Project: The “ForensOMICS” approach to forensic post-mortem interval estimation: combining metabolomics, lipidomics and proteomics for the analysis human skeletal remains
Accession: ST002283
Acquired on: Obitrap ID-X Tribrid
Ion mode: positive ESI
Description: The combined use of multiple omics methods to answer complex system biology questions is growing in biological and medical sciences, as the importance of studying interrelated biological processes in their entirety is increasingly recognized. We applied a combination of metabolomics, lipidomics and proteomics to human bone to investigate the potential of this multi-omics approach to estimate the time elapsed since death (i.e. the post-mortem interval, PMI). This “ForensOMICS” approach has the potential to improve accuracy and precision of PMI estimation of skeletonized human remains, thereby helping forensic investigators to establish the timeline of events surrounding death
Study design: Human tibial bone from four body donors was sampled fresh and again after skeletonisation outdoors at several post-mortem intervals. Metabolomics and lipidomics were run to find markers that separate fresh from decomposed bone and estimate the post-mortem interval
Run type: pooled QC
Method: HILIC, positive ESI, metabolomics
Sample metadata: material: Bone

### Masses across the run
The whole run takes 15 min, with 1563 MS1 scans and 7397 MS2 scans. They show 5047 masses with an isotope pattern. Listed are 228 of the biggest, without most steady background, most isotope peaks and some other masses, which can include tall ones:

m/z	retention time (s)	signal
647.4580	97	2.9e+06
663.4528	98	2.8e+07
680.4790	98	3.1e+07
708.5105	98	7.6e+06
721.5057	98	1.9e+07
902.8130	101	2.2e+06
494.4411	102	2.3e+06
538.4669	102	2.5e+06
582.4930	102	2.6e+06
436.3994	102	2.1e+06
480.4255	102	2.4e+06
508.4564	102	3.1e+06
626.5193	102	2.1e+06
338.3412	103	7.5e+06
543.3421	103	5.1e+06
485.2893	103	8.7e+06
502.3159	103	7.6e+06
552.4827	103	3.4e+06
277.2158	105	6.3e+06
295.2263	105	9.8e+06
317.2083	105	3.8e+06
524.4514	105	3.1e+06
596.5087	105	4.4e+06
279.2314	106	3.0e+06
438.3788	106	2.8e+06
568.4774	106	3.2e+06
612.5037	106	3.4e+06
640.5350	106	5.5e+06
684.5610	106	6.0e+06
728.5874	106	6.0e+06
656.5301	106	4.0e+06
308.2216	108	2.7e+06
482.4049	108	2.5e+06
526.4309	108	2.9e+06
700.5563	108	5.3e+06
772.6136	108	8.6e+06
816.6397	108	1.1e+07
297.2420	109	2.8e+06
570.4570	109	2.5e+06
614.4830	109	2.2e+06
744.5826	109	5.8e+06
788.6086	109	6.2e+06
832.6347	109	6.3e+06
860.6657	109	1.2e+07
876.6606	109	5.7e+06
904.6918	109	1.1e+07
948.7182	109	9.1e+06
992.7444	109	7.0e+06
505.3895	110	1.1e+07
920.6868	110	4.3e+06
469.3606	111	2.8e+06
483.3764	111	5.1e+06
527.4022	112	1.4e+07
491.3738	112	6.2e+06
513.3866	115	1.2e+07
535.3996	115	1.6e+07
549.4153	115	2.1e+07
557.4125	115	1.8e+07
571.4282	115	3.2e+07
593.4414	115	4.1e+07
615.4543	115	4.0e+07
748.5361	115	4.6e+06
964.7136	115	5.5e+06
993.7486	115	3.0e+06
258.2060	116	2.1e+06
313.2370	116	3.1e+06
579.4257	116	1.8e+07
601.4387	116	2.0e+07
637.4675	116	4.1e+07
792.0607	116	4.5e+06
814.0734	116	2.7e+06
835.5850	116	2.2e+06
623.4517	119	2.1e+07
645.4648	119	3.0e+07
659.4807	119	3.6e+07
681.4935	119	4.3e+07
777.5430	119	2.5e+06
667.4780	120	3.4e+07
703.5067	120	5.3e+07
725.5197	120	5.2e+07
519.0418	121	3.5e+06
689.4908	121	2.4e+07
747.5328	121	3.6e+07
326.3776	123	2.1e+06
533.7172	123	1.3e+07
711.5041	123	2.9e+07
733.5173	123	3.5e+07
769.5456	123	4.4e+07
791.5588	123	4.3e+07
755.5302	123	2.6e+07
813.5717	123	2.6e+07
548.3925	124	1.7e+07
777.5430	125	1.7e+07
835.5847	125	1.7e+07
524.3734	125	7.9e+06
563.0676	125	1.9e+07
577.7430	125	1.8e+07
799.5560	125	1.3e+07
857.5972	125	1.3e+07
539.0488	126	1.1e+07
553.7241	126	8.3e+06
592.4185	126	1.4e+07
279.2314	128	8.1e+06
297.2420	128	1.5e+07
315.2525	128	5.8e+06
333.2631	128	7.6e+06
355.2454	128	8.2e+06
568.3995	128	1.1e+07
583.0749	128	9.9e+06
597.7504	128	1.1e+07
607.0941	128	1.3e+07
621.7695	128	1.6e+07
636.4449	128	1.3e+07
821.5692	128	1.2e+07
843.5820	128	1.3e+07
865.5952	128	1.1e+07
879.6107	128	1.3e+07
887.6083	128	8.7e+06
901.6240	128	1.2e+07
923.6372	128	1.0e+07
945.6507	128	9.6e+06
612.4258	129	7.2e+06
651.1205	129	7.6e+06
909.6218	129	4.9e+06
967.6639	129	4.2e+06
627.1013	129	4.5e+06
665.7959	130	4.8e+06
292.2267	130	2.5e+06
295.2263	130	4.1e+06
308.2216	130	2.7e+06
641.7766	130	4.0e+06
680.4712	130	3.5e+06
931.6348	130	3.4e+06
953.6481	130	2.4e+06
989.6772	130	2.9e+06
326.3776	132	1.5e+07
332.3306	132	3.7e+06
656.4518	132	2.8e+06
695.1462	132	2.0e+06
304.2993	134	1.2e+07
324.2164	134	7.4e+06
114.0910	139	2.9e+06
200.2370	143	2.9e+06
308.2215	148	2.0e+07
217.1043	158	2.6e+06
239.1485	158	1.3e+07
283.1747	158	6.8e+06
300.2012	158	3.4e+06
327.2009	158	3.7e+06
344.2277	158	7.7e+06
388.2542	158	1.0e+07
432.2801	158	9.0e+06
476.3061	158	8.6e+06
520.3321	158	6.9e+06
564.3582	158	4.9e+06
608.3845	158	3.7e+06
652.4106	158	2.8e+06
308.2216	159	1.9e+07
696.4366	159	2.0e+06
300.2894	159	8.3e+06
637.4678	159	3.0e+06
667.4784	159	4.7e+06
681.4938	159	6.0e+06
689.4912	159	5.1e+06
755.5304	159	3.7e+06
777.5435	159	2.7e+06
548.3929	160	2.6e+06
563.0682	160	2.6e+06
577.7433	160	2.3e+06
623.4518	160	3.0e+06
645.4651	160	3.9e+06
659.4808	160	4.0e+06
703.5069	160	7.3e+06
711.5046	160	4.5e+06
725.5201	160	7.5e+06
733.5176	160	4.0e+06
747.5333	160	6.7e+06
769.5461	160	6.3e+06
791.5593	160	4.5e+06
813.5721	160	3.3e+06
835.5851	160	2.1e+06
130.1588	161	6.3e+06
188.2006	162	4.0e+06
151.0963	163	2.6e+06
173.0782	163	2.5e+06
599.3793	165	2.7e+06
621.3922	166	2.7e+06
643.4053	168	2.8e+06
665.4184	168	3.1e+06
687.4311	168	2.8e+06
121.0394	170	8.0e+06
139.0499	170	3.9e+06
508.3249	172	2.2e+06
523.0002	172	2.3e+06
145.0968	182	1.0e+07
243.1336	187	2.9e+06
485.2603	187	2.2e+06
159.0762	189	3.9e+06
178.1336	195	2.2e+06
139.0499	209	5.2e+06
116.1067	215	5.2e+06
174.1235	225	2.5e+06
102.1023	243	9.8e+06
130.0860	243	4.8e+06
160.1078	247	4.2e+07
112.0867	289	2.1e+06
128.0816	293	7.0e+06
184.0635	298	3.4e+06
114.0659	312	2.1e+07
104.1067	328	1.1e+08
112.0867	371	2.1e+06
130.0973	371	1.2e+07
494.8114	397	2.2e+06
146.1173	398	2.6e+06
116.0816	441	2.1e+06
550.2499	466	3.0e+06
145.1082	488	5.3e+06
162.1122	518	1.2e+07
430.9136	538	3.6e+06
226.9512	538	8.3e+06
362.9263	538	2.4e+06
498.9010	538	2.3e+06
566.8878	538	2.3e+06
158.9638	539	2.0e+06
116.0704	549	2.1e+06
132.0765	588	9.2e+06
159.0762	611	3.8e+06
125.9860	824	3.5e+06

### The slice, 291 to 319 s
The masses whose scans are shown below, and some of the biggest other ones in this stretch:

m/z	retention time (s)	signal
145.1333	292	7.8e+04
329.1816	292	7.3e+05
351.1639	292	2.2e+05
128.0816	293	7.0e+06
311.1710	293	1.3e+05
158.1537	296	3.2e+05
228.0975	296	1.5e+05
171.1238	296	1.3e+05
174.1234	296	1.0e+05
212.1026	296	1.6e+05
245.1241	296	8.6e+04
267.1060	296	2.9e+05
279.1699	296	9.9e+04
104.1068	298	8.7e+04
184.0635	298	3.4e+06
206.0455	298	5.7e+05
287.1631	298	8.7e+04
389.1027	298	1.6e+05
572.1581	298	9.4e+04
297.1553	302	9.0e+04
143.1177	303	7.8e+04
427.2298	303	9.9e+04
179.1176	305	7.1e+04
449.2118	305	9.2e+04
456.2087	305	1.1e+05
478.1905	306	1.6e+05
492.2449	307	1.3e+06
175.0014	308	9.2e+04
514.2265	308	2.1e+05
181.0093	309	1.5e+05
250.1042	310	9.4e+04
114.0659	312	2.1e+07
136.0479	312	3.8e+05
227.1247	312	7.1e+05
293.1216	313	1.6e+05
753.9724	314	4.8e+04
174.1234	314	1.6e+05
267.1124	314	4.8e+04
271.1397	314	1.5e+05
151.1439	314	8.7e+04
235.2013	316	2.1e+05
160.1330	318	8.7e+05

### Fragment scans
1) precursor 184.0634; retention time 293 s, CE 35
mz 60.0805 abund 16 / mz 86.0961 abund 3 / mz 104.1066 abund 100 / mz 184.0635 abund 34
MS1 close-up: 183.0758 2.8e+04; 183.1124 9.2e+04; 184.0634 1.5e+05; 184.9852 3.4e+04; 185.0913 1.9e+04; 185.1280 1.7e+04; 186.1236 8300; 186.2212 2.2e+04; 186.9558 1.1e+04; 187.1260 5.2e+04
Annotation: [M+H]+ of C5H13NO4S, probably choline sulfate, C[N+](C)(C)CCOS(=O)(=O)[O-]. (p = 0.82). Likely class: Organic sulfuric acids and derivatives.
Ranked candidates for C5H13NO4S [M+H]+: choline sulfate, C[N+](C)(C)CCOS(=O)(=O)[O-] (0.82); none of these (0.18)
Peak formulas, by exact mass: 60.0805 = C3H10N+ protonated trimethylamine; 104.1066 = C5H14NO+ choline; 184.0635 = C5H14NO4S+ precursor

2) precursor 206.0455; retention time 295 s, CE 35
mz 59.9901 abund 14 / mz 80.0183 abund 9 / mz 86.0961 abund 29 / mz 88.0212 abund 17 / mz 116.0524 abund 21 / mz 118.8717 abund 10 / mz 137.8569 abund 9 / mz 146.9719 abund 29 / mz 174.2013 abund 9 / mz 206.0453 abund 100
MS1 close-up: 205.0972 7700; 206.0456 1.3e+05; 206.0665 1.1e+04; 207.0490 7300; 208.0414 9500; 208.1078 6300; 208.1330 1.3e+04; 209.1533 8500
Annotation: Comes out with scan 1, and together they fit one molecule, C5H13NO4S, as [M+H]+ there and [M+Na]+ here. [M+Na]+ of C5H13NO4S, probably choline sulfate, C[N+](C)(C)CCOS(=O)(=O)[O-]. (p = 0.76).
Ranked candidates for C5H13NO4S [M+Na]+: choline sulfate, C[N+](C)(C)CCOS(=O)(=O)[O-] (0.76); none of these (0.24)
Peak formulas, by exact mass: 59.9901 = CH2NS+; 86.0961 = C5H12N+ (HNaO4S lost); 88.0212 = C3H6NS+; 146.9719 = C2H4NaO4S+ (C3H9N lost); 206.0453 = C5H13NNaO4S+ precursor

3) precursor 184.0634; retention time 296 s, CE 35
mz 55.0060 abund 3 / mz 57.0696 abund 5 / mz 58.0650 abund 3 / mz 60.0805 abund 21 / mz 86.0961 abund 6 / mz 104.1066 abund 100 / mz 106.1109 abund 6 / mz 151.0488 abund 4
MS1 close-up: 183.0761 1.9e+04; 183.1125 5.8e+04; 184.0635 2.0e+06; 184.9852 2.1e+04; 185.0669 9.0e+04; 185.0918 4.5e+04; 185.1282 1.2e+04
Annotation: Composition C5H14NO4S+; not identified further. (p = 1.00).
Peak formulas, by exact mass: 57.0696 = C4H9+ (CH5NO4S lost); 60.0805 = C3H10N+ (C2H4O4S lost); 86.0961 = C5H12N+ (H2O4S lost); 104.1066 = C5H14NO+ (SO3 lost)

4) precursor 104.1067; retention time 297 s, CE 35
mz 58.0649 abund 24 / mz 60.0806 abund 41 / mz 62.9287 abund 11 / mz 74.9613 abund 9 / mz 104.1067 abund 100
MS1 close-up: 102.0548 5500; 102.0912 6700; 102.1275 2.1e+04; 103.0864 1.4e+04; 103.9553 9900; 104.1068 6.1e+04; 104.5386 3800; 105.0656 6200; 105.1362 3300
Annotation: Comes out with scan 1, whose fragments include this mass, so it may be a piece broken off in the ion source. Going by this scan only: Composition C5H14NO+; not identified further. May be an in-source fragment. (p = 1.00).
Peak formulas, by exact mass: 58.0649 = C3H8N+ (C2H6O lost); 60.0806 = C3H10N+ (C2H4O lost); 104.1067 = C5H14NO+ precursor

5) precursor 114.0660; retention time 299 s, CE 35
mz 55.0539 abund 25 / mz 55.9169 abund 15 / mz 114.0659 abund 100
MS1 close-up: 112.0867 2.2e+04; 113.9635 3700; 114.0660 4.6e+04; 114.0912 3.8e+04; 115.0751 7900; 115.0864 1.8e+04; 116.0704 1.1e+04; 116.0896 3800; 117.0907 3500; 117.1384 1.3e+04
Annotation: Composition C4H8N3O+; not identified further. This scan alone may not settle the call.

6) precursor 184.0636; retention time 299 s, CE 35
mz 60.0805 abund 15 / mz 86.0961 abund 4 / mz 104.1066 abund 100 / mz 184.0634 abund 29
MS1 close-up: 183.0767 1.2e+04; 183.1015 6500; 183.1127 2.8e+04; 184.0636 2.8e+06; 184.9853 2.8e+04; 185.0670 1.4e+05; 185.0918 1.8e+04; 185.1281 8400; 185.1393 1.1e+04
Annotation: Composition C5H14NO4S+; not identified further. (p = 1.00).
Peak formulas, by exact mass: 60.0805 = C3H10N+ (C2H4O4S lost); 86.0961 = C5H12N+ (H2O4S lost); 104.1066 = C5H14NO+ (SO3 lost); 184.0634 = C5H14NO4S+ precursor

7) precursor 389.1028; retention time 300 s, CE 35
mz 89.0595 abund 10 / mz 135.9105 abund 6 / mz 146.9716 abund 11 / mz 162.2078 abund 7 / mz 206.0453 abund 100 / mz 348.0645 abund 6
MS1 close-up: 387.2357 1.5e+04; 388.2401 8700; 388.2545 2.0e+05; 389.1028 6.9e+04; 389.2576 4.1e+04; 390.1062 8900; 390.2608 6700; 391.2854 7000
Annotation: Comes out with scan 1, and the two masses fit one molecule, C5H13NO4S, as [M+H]+ there and [2M+Na]+ here. [2M+Na]+ of C5H13NO4S; best candidate, uncertain: choline sulfate, C[N+](C)(C)CCOS(=O)(=O)[O-]. Another ion of the same compound would help confirm this. (p = 0.62).
Peak formulas, by exact mass: 89.0595 = C4H9O2+; 206.0453 = C5H13NNaO4S+ (C5H13NO4S lost)

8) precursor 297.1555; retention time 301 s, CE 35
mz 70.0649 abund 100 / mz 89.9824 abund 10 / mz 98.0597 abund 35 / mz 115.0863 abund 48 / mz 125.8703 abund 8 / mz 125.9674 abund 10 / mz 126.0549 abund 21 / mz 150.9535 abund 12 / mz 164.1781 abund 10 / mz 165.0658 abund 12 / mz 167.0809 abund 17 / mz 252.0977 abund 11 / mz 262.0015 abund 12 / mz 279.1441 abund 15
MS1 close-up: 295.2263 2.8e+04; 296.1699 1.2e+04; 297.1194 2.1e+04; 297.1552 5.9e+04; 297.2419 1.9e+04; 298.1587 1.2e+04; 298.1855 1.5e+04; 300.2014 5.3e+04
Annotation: C13H21N4O4+; most likely C13H20N4O4 as [M+H]+. No structure assigned. (p = 0.95).
Ranked candidates for C13H20N4O4 [M+H]+: NC(=O)C1CCCN1C(=O)CNC(=O)C1CCCN1C=O (in silico) (0.13); CC(NC(=O)C1CCC(=O)N1)C(=O)N1CCCC1C(N)=O (0.04); none of these (0.83)
Peak formulas, by exact mass: 70.0649 = C4H8N+; 89.9824 = CNO4+; 98.0597 = C5H8NO+ (C8H13N3O3 lost); 115.0863 = C5H11N2O+ (C8H10N2O3 lost); 126.0549 = C6H8NO2+ (C7H13N3O2 lost); 165.0658 = C8H9N2O2+ (C5H12N2O2 lost); 167.0809 = C8H11N2O2+ (C5H10N2O2 lost); 252.0977 = C11H14N3O4+ (C2H7N lost); 279.1441 = C13H19N4O3+ (H2O lost)

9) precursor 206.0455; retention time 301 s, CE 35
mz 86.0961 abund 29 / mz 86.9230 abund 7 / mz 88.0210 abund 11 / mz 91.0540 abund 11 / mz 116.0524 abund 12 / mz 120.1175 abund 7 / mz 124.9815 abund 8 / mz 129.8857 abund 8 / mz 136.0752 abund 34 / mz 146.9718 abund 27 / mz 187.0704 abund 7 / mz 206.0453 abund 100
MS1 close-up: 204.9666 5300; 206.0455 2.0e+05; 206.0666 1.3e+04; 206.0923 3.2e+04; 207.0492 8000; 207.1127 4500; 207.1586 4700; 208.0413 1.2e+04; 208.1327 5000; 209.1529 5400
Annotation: Appears at about the same time as scan 1, and the two masses fit one molecule, C5H13NO4S, as [M+H]+ there and [M+Na]+ here. The ion is then C5H13NNaO4S+.

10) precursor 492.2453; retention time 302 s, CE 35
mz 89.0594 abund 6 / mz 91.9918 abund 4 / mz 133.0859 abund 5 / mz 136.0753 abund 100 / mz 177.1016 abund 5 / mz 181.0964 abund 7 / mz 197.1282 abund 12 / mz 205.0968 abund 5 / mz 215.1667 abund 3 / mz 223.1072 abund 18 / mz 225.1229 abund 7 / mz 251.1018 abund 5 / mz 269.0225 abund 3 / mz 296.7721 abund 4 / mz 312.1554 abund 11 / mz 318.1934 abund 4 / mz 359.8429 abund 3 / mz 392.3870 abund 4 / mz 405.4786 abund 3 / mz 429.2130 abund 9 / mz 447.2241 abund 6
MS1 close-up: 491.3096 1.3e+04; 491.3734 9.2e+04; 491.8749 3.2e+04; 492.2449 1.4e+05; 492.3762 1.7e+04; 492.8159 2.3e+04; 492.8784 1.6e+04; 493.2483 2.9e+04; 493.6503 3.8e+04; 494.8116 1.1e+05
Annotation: C23H34N5O7+; most likely C23H33N5O7 as [M+H]+. No structure assigned. (p = 0.87).
Ranked candidates for C23H33N5O7 [M+H]+: CC(C)CC(NC(=O)C1CCC(=O)N1)C(=O)NC(CO)C(=O)NC(Cc1ccc(O)cc1)C(N)=O (in silico) (0.14); none of these (0.86)
Peak formulas, by exact mass: 89.0594 = C4H9O2+; 133.0859 = C6H13O3+; 136.0753 = C8H10NO+; 177.1016 = C10H13N2O+; 181.0964 = C9H13N2O2+; 197.1282 = C10H17N2O2+; 205.0968 = C11H13N2O2+; 223.1072 = C11H15N2O3+; 225.1229 = C11H17N2O3+; 251.1018 = C12H15N2O4+; 429.2130 = C22H29N4O5+ (CH5NO2 lost)

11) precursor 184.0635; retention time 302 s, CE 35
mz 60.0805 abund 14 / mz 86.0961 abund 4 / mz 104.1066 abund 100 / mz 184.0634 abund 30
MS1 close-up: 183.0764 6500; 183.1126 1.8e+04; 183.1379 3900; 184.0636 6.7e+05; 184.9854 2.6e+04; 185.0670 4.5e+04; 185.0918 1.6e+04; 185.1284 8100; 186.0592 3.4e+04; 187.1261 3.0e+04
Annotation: [M+H]+ of C5H13NO4S, probably choline sulfate, C[N+](C)(C)CCOS(=O)(=O)[O-]. (p = 0.82).
Ranked candidates for C5H13NO4S [M+H]+: choline sulfate, C[N+](C)(C)CCOS(=O)(=O)[O-] (0.82); none of these (0.18)
Peak formulas, by exact mass: 60.0805 = C3H10N+ protonated trimethylamine; 104.1066 = C5H14NO+ choline; 184.0634 = C5H14NO4S+ precursor

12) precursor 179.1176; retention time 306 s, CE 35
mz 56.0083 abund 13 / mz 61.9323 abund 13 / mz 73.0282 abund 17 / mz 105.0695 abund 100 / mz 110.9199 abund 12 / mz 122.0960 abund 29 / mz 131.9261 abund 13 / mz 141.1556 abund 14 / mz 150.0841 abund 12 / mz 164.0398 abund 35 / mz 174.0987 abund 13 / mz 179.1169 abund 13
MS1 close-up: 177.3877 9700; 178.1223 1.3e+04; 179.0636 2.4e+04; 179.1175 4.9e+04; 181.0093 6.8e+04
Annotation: Composition C10H15N2O+; not identified further. This scan alone may not settle the call.

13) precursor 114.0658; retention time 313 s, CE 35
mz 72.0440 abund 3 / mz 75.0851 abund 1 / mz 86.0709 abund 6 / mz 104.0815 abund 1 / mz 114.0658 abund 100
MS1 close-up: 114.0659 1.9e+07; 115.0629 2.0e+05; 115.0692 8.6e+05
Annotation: Composition C4H8N3O+; not identified further. May be an in-source fragment. (p = 0.95).
Peak formulas, by exact mass: 72.0440 = C3H6NO+ (CH2N2 lost); 86.0709 = C3H8N3+ (CO lost); 114.0658 = C4H8N3O+ precursor

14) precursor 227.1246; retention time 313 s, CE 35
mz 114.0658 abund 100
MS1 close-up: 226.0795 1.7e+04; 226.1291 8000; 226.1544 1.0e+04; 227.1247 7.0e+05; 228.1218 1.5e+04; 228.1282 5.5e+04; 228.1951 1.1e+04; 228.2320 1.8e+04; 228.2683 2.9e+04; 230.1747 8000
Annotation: This mass peaks at the same time as that of scan 5, and together they fit one molecule, C4H7N3O, as [M+H]+ there and [2M+H]+ here. That would make the ion C8H15N6O2+.
Peak formulas, by exact mass: 114.0658 = C4H8N3O+ (C4H7N3O lost)

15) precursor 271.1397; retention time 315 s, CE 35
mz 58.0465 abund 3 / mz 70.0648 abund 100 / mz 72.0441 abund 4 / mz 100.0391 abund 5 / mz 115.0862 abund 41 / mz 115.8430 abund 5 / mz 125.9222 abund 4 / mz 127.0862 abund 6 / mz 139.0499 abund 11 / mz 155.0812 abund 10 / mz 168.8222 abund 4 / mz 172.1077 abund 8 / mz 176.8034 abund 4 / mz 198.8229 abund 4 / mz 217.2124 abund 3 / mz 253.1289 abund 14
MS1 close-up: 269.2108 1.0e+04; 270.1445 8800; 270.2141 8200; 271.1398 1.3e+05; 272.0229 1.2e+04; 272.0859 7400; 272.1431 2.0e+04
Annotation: C11H19N4O4+; most likely C11H18N4O4 as [M+H]+. No structure assigned. (p = 0.99).
Ranked candidates for C11H18N4O4 [M+H]+: CC(=O)NCC(=O)NCC(=O)N1CCCC1C(N)=O (in silico) (0.19); none of these (0.81)
Peak formulas, by exact mass: 70.0648 = C4H8N+; 72.0441 = C3H6NO+ (C8H13N3O3 lost); 100.0391 = C4H6NO2+ (C7H13N3O2 lost); 115.0862 = C5H11N2O+ (C6H8N2O3 lost); 127.0862 = C6H11N2O+ (C5H8N2O3 lost); 139.0499 = C6H7N2O2+ (C5H12N2O2 lost); 155.0812 = C7H11N2O2+ (C4H8N2O2 lost); 172.1077 = C7H14N3O2+ (C4H5NO2 lost); 253.1289 = C11H17N4O3+ (H2O lost)

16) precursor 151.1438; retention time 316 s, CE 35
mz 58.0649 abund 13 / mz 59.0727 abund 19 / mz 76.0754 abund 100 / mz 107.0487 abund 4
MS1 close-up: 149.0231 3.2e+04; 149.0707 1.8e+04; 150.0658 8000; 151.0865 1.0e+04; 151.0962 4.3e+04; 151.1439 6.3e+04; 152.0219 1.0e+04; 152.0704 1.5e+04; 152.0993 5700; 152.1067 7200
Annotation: Composition C6H19N2O2+; not identified further. (p = 1.00).
Peak formulas, by exact mass: 58.0649 = C3H8N+; 76.0754 = C3H10NO+ (C3H9NO lost)

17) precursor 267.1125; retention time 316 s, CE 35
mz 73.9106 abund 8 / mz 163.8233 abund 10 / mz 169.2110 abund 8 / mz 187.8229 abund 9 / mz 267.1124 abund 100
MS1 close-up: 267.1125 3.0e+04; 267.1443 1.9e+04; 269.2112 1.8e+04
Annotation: Best ion formula, uncertain: C16H15N2O2+.

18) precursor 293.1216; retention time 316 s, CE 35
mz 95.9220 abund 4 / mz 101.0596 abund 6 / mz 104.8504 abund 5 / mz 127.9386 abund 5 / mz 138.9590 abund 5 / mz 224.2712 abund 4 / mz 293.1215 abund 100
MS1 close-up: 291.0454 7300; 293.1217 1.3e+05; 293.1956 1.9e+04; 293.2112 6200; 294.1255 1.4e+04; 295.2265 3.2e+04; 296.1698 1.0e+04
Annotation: Appears at about the same time as scan 15, and together they fit one molecule, C11H18N4O4, as [M+H]+ there and [M+Na]+ here. That would make the ion C11H18N4NaO4+.

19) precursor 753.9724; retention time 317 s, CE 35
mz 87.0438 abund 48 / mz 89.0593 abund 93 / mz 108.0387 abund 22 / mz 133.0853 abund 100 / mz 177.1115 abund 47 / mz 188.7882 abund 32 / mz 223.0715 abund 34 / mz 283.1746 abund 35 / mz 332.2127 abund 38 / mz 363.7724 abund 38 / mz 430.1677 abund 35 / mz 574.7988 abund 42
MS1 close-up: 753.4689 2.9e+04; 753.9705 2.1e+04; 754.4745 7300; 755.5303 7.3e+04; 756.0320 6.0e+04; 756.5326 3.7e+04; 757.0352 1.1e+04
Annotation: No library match. Formula: undetermined. The spectrum may be mixed.

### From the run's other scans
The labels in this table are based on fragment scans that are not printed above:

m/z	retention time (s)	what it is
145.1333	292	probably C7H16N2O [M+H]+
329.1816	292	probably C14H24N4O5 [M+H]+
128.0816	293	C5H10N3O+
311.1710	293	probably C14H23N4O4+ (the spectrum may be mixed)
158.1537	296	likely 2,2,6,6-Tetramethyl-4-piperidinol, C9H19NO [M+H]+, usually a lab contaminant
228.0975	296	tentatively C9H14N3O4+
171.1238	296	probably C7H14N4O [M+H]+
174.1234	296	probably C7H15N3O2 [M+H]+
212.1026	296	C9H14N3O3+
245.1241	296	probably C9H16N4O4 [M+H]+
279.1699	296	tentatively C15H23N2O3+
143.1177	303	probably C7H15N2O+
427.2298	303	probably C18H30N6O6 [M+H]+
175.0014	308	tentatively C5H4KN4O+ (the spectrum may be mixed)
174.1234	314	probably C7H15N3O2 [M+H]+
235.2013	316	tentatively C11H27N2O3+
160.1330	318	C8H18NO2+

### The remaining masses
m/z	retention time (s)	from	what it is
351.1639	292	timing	probably [M+Na]+ of the molecule that gives 329.1816 (C14H24N4O5)
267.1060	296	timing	probably [M+Na]+ of the molecule that gives 245.1241 (C9H16N4O4)
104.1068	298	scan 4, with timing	C5H14NO+, probably an in-source fragment of the molecule that gives 184.0635 (likely choline sulfate)
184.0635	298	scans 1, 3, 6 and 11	likely choline sulfate, C5H13NO4S [M+H]+
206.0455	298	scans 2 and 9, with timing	probably [M+Na]+ of the molecule that gives 184.0635 (likely choline sulfate)
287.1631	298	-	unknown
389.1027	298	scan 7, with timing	probably [2M+Na]+ of the molecule that gives 184.0635 (likely choline sulfate)
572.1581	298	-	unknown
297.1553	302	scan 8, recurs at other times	probably C13H20N4O4 [M+H]+ (perhaps background, or a peak's tail)
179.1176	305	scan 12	probably C10H15N2O+
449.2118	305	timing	probably [M+Na]+ of the molecule that gives 427.2298 (C18H30N6O6)
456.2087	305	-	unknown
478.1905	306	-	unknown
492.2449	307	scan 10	probably C23H33N5O7 [M+H]+
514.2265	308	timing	probably [M+Na]+ of the molecule that gives 492.2449 (C23H33N5O7)
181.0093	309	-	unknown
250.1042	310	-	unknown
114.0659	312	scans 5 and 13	probably C4H8N3O+, which with 136.0479 and 227.1247 fits [M+H]+ of C4H7N3O
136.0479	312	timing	probably [M+Na]+ of the molecule that gives 114.0659 (C4H7N3O)
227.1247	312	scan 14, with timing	probably [2M+H]+ of the molecule that gives 114.0659 (C4H7N3O)
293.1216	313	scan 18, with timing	probably [M+Na]+ of the molecule that gives 271.1397 (C11H18N4O4)
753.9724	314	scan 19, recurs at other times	unknown (perhaps background, or a peak's tail)
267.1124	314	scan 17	tentatively C16H15N2O2+
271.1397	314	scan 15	probably C11H18N4O4 [M+H]+
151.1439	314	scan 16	C6H19N2O2+

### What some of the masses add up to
- At 292 s, 2 masses probably come from one molecule, C14H24N4O5: 329.1816 [M+H]+ and 351.1639 [M+Na]+.
- At 296 s, 2 masses probably come from one molecule, C9H16N4O4: 245.1241 [M+H]+ and 267.1060 [M+Na]+.
- At 298 s, 4 masses probably come from one molecule, likely choline sulfate (C5H13NO4S): 184.0635 [M+H]+, 206.0455 [M+Na]+, 389.1027 [2M+Na]+ and 104.1068 fragment.
- At 303 s, 2 masses probably come from one molecule, C18H30N6O6: 427.2298 [M+H]+ and 449.2118 [M+Na]+.
- At 307 s, 2 masses probably come from one molecule, C23H33N5O7: 492.2449 [M+H]+ and 514.2265 [M+Na]+.
- At 312 s, 3 masses probably come from one molecule, C4H7N3O: 114.0659 [M+H]+, 136.0479 [M+Na]+ and 227.1247 [2M+H]+.
- At 314 s, 2 masses probably come from one molecule, C11H18N4O4: 271.1397 [M+H]+ and 293.1216 [M+Na]+.